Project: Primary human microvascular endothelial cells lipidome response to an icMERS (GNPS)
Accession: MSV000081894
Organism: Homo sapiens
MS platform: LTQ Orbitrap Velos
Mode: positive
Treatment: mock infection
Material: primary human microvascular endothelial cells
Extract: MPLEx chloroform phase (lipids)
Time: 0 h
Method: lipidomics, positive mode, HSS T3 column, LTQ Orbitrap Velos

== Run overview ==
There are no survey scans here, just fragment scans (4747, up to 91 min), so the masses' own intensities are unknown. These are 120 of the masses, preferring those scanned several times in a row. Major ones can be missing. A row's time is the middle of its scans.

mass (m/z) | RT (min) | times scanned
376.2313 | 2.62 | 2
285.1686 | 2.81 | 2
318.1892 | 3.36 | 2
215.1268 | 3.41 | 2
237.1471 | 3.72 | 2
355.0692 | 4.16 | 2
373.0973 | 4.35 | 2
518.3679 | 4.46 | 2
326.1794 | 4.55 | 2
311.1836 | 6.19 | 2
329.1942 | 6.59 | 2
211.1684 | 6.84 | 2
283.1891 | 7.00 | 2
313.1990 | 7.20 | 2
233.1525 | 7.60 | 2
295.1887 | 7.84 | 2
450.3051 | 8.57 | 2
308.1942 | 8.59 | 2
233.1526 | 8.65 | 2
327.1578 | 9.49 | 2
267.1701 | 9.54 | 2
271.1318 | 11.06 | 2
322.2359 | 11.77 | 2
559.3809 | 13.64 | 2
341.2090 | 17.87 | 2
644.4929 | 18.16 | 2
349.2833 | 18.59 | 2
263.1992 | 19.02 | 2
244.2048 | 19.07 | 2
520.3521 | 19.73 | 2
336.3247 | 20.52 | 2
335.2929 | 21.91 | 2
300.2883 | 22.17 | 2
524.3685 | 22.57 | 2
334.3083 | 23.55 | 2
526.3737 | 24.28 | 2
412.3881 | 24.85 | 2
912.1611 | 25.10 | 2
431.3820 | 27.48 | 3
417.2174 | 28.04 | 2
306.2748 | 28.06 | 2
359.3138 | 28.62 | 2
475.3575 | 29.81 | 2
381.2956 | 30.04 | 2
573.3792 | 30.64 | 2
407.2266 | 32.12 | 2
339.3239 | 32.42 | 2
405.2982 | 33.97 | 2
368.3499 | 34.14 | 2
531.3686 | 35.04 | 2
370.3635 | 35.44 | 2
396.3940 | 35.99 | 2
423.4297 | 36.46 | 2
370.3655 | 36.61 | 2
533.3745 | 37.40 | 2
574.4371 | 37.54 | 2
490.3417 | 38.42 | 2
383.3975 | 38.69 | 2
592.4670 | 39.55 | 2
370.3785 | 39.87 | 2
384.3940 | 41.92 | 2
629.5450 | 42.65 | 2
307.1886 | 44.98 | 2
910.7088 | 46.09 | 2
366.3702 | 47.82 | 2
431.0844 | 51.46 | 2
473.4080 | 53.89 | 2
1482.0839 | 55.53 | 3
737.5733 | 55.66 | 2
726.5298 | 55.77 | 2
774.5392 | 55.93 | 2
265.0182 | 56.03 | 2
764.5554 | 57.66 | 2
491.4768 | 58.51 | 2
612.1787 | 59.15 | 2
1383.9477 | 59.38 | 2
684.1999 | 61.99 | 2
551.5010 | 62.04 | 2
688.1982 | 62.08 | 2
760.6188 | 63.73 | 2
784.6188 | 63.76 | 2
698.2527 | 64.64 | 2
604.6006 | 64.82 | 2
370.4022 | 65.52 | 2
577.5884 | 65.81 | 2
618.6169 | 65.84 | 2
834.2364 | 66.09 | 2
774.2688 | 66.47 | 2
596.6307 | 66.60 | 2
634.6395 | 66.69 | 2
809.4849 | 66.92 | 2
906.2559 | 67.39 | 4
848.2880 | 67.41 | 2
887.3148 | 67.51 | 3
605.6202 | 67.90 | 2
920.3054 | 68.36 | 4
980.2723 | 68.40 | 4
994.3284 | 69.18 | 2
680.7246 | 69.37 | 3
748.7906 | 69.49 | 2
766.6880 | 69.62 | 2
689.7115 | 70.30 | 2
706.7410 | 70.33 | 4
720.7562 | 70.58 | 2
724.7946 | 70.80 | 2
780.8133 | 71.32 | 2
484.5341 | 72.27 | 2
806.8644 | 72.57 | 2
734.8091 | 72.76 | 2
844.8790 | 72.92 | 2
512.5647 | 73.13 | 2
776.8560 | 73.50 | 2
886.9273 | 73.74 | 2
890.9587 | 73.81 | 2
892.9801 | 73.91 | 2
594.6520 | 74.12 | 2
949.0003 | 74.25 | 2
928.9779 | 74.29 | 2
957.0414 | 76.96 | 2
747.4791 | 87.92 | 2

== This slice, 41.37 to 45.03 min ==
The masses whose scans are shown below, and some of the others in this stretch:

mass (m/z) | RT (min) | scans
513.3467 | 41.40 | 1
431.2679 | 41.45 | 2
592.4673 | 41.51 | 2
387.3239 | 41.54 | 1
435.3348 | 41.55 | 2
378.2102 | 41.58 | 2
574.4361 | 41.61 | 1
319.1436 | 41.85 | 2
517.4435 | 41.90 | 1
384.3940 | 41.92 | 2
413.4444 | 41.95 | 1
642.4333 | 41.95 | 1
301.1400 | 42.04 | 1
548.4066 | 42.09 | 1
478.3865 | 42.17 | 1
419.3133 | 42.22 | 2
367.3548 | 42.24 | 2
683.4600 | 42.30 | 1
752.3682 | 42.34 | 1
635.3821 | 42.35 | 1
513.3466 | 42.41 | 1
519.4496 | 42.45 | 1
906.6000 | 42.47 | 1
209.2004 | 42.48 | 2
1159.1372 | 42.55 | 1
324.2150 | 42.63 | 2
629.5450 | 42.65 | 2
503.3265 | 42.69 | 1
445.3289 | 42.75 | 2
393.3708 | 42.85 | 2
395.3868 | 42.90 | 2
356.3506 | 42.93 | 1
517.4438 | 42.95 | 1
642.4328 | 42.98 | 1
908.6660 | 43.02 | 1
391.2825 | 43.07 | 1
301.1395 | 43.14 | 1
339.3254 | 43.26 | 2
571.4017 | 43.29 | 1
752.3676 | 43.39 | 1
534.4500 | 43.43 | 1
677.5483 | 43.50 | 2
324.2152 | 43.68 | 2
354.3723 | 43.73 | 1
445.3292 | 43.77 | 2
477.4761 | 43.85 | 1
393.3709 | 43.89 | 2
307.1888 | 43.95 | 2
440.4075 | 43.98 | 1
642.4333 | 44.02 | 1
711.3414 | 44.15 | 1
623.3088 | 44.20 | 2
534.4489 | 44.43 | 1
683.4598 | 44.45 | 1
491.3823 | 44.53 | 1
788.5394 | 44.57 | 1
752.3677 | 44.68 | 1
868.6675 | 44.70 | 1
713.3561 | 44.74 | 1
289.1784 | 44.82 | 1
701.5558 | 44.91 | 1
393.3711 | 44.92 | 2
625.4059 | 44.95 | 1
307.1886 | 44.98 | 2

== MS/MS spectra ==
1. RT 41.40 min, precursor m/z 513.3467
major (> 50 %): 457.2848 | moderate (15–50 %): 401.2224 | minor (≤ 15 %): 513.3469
Neutral losses: C4H8 to 457.2848. Ion formula probably C32H50O3P+.
Structure candidates for C32H49O3P [M+H]+, most likely first:
- CC(C)COp1oc2c(C(C)(C)C)cc(C(C)(C)C)cc2c2cc(C(C)(C)C)cc(C(C)(C)C)c2o1 (0.12)
- CCCCOp1oc2c(C(C)(C)C)cc(C(C)(C)C)cc2c2cc(C(C)(C)C)cc(C(C)(C)C)c2o1 (in silico) (0.08)
- CC(C)COp1oc2c(CC(C)C)cc(CC(C)C)cc2c2cc(CC(C)C)cc(CC(C)C)c2o1 (0.04)
- other (0.76)

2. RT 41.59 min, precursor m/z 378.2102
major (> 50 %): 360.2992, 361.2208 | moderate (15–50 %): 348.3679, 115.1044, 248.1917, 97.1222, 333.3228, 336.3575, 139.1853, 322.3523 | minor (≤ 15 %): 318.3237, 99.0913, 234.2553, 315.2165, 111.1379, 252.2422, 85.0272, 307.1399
Small ions: 99.0913 C5H11N2+.

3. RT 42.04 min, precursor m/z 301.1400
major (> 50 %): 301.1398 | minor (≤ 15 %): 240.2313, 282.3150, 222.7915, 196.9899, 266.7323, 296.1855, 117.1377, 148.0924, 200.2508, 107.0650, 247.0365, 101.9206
Ion formula probably C16H22NaO4+. This scan alone may not settle the call.

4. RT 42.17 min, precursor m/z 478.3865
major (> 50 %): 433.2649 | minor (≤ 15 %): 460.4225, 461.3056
Ion formula probably C29H52NO4+. Much of the strong signal is not assigned to this ion.

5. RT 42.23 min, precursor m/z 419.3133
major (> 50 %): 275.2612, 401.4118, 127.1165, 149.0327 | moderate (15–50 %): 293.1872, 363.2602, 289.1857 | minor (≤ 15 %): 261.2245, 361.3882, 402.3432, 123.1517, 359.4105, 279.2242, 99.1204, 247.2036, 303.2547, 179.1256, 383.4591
Ion formula probably C26H43O4+.

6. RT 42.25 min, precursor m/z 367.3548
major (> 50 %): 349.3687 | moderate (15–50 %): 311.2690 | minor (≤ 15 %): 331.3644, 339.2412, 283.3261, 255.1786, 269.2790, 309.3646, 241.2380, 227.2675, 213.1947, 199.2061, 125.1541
Ion formula probably C24H47O2+. Much of the strong signal is not assigned to this ion.

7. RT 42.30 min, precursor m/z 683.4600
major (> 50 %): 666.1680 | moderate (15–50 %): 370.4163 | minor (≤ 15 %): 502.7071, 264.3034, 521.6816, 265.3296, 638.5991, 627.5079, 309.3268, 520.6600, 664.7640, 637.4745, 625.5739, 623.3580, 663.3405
Ion formula probably C40H63N2O7+. This ion alone may not settle the call. Much of the strong signal is not assigned to this ion.

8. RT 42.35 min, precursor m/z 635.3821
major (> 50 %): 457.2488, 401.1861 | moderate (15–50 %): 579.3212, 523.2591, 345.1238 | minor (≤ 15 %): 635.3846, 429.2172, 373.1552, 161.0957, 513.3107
Neutral losses: C4H8 to 579.3212. Candidate ion formulas, none certain: C39H56O5P+ 0.41.

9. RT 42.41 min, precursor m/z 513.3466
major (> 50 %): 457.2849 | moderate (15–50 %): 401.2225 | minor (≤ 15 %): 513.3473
Neutral losses: C4H8 to 457.2849. Ion formula probably C32H50O3P+.
Structure candidates for C32H49O3P [M+H]+, most likely first:
- CC(C)COp1oc2c(C(C)(C)C)cc(C(C)(C)C)cc2c2cc(C(C)(C)C)cc(C(C)(C)C)c2o1 (0.12)
- CCCCOp1oc2c(C(C)(C)C)cc(C(C)(C)C)cc2c2cc(C(C)(C)C)cc(C(C)(C)C)c2o1 (in silico) (0.08)
- CC(C)COp1oc2c(CC(C)C)cc(CC(C)C)cc2c2cc(CC(C)C)cc(CC(C)C)c2o1 (0.04)
- other (0.76)

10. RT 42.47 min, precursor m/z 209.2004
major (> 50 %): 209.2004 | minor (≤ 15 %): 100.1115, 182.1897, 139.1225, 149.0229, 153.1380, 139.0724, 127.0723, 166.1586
Neutral losses: HCN to 182.1897, C4H8 to 153.1380. C13H25N2+; most likely C13H24N2 as [M+H]+. No structure assigned.

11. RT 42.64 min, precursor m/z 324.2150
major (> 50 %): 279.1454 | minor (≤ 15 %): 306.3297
Ion formula probably C18H30NO4+. This scan alone may not settle the call.

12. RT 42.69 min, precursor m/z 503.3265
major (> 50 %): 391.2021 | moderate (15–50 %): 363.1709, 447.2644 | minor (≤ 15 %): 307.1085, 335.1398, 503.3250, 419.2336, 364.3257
Neutral losses: C4H8 to 447.2644. [M+H]+ of C30H47O4P; best candidate, uncertain: bis(2,4-ditert-butylphenyl) ethyl phosphate, CCOP(=O)(Oc1ccc(C(C)(C)C)cc1C(C)(C)C)Oc1ccc(C(C)(C)C)cc1C(C)(C)C. Likely class: Organic phosphoric acids and derivatives.
Structure candidates for C30H47O4P [M+H]+, most likely first:
- bis(2,4-ditert-butylphenyl) ethyl phosphate, CCOP(=O)(Oc1ccc(C(C)(C)C)cc1C(C)(C)C)Oc1ccc(C(C)(C)C)cc1C(C)(C)C (0.65)
- other (0.35)

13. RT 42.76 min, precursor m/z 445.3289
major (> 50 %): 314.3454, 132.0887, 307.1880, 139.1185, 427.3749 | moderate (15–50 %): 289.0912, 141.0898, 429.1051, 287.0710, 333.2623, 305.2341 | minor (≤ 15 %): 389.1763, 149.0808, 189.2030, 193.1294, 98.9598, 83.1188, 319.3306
Ion formula probably C28H45O4+. Much of the strong signal is not assigned to this ion.

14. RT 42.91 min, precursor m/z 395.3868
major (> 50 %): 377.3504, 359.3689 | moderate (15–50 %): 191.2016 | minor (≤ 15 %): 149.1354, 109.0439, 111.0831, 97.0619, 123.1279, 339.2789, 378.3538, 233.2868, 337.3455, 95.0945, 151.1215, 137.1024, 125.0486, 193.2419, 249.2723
Ion formula C26H51O2+; adduct and structure open. This scan alone may not settle the call. Much of the strong signal is not assigned to this ion.

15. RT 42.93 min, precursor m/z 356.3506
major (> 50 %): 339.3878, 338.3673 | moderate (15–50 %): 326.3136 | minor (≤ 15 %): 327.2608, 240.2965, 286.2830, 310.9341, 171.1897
Ion formula probably C22H46NO2+.

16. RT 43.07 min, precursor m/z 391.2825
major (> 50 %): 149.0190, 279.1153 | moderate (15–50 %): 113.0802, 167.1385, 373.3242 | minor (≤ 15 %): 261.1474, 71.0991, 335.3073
Ion formula probably C24H39O4+. Much of the strong signal is not assigned to this ion.

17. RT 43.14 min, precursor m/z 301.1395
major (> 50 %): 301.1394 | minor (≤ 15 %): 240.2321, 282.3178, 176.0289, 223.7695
Ion formula probably C16H22NaO4+.

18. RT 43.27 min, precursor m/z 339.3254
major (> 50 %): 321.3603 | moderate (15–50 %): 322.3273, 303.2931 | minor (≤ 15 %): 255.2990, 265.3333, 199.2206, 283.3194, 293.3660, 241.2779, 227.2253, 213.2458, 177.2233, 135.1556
Ion formula C22H43O2+; adduct and structure open. This scan alone may not settle the call.

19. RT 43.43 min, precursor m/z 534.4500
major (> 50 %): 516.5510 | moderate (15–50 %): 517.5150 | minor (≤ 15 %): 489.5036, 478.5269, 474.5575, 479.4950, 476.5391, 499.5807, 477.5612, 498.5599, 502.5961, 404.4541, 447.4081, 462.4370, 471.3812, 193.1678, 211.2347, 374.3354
Ion formula probably C33H60NO4+. This scan alone may not settle the call. Much of the strong signal is not assigned to this ion.

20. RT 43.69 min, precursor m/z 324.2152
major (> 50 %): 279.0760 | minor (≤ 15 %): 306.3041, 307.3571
Ion formula probably C18H30NO4+. Much of the strong signal is not assigned to this ion.

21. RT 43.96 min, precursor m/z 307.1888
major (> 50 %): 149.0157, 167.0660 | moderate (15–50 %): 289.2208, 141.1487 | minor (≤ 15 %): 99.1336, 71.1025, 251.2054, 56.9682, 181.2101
Ion formula probably C18H27O4+. This scan alone may not settle the call. Much of the strong signal is not assigned to this ion.

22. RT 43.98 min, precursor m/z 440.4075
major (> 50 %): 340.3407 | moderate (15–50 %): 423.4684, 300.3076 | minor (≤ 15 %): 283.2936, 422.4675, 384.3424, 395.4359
Ion formula C27H54NO3+; adduct and structure open. This scan alone may not settle the call. Much of the strong signal is not assigned to this ion.

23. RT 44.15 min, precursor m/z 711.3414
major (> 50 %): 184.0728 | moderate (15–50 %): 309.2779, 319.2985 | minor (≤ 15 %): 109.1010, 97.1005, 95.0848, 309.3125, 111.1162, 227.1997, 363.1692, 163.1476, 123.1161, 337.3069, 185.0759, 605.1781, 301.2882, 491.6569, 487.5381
Small ions: 163.1476 C12H19+, 111.1162 C8H15+, 109.1010 C8H13+, 97.1005 C7H13+, 95.0848 C7H11+.

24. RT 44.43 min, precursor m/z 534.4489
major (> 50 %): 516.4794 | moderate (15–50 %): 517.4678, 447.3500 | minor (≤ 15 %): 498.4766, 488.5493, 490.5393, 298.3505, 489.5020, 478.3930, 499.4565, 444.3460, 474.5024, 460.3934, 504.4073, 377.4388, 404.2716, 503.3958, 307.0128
Ion formula probably C33H60NO4+. This scan alone may not settle the call. Much of the strong signal is not assigned to this ion.

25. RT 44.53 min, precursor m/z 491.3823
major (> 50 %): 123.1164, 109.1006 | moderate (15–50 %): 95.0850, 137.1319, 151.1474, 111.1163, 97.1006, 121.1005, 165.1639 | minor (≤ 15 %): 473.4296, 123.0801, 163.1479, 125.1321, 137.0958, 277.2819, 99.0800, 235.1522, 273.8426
Small ions: 151.1474 C11H19+, 137.1319 C10H17+, 123.1164 C9H15+, 109.1006 C8H13+, 95.0850 C7H11+.

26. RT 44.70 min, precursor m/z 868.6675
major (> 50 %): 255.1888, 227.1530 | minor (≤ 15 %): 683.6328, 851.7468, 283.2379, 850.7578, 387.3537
Ion formula C46H94NO13+; adduct and structure open. This scan alone may not settle the call. Much of the strong signal is not assigned to this ion.

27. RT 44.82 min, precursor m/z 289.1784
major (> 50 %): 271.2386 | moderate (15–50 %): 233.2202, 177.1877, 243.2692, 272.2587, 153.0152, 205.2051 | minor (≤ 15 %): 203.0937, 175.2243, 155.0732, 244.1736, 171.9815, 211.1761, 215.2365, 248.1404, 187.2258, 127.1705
Ion formula probably C18H25O3+. This scan alone may not settle the call. Much of the strong signal is not assigned to this ion.

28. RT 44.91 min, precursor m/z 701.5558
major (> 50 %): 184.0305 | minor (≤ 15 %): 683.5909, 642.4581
Candidate ion formulas, none certain: C39H78N2O6P+ 0.19.

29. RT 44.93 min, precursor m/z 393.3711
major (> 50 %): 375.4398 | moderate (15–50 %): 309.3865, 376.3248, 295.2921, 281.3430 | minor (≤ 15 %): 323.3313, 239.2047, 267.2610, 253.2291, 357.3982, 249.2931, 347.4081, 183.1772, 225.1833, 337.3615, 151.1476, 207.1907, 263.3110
Ion formula probably C26H49O2+. This scan alone may not settle the call. Much of the strong signal is not assigned to this ion.

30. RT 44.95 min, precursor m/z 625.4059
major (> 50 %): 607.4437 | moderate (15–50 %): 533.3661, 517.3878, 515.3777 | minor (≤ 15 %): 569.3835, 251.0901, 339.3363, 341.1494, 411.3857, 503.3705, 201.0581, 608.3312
Ion formula probably C38H57O7+. This ion alone may not settle the call.

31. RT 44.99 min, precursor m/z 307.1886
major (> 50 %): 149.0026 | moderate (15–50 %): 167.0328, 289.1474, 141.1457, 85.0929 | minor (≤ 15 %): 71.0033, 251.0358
Ion formula C18H27O4+; adduct and structure open. This scan alone may not settle the call. Much of the strong signal is not assigned to this ion.

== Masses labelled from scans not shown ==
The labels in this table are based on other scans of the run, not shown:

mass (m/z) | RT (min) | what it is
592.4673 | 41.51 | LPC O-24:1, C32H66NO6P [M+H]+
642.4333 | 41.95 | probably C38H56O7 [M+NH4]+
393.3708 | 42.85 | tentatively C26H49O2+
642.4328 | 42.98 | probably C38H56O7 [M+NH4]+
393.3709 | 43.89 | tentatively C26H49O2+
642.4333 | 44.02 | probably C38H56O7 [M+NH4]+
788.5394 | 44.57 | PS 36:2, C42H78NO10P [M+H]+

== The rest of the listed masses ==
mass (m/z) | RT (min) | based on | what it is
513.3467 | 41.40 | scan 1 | tentatively C32H50O3P+
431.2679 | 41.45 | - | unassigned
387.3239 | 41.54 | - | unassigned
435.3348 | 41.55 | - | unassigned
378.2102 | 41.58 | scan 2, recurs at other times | unassigned (perhaps background, or a peak's tail)
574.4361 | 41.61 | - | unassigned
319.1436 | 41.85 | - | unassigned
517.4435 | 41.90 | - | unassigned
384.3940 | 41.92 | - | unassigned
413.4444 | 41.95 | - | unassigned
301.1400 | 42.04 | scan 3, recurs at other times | tentatively C16H22NaO4+ (perhaps background, or a peak's tail)
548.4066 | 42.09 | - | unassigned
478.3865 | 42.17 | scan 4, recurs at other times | tentatively C29H52NO4+ (the spectrum may be mixed) (perhaps background, or a peak's tail)
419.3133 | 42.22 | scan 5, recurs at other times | tentatively C26H43O4+ (perhaps background, or a peak's tail)
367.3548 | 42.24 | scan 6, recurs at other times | tentatively C24H47O2+ (the spectrum may be mixed) (perhaps background, or a peak's tail)
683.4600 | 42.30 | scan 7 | tentatively C40H63N2O7+ (the spectrum may be mixed)
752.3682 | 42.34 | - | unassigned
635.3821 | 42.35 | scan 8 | unassigned
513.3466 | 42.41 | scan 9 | tentatively C32H50O3P+
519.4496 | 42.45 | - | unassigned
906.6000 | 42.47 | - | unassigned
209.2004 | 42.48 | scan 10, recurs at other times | probably C13H24N2 [M+H]+ (perhaps background, or a peak's tail)
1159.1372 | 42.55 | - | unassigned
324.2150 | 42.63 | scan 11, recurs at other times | tentatively C18H30NO4+ (perhaps background, or a peak's tail)
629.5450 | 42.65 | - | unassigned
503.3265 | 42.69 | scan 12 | tentatively bis(2,4-ditert-butylphenyl) ethyl phosphate, C30H47O4P [M+H]+, usually a lab contaminant
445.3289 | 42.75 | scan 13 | tentatively C28H45O4+ (the spectrum may be mixed)
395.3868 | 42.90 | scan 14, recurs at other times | probably C26H51O2+ (the spectrum may be mixed) (perhaps background, or a peak's tail)
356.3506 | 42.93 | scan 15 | tentatively C22H46NO2+
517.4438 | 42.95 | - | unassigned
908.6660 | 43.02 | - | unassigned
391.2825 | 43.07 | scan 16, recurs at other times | tentatively C24H39O4+ (the spectrum may be mixed) (perhaps background, or a peak's tail)
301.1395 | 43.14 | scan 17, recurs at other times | tentatively C16H22NaO4+ (perhaps background, or a peak's tail)
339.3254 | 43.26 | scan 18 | probably C22H43O2+
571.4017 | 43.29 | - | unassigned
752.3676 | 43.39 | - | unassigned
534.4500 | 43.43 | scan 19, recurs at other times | tentatively C33H60NO4+ (the spectrum may be mixed) (perhaps background, or a peak's tail)
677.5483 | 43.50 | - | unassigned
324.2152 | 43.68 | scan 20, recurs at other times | tentatively C18H30NO4+ (the spectrum may be mixed) (perhaps background, or a peak's tail)
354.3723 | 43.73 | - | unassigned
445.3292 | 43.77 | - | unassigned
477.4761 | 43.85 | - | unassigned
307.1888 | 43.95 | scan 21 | tentatively C18H27O4+ (the spectrum may be mixed)
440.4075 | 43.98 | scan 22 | probably C27H54NO3+ (the spectrum may be mixed)
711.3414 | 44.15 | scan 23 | unassigned
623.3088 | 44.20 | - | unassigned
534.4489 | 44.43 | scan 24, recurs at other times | tentatively C33H60NO4+ (the spectrum may be mixed) (perhaps background, or a peak's tail)
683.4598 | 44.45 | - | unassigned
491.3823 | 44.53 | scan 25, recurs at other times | unassigned (perhaps background, or a peak's tail)
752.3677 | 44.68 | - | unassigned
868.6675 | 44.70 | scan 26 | probably C46H94NO13+ (the spectrum may be mixed)
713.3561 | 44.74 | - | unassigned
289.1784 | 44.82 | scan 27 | tentatively C18H25O3+ (the spectrum may be mixed)
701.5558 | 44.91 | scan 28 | unassigned
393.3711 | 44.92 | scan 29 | tentatively C26H49O2+ (the spectrum may be mixed)
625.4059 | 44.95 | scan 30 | tentatively C38H57O7+
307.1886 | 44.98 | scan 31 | probably C18H27O4+ (the spectrum may be mixed)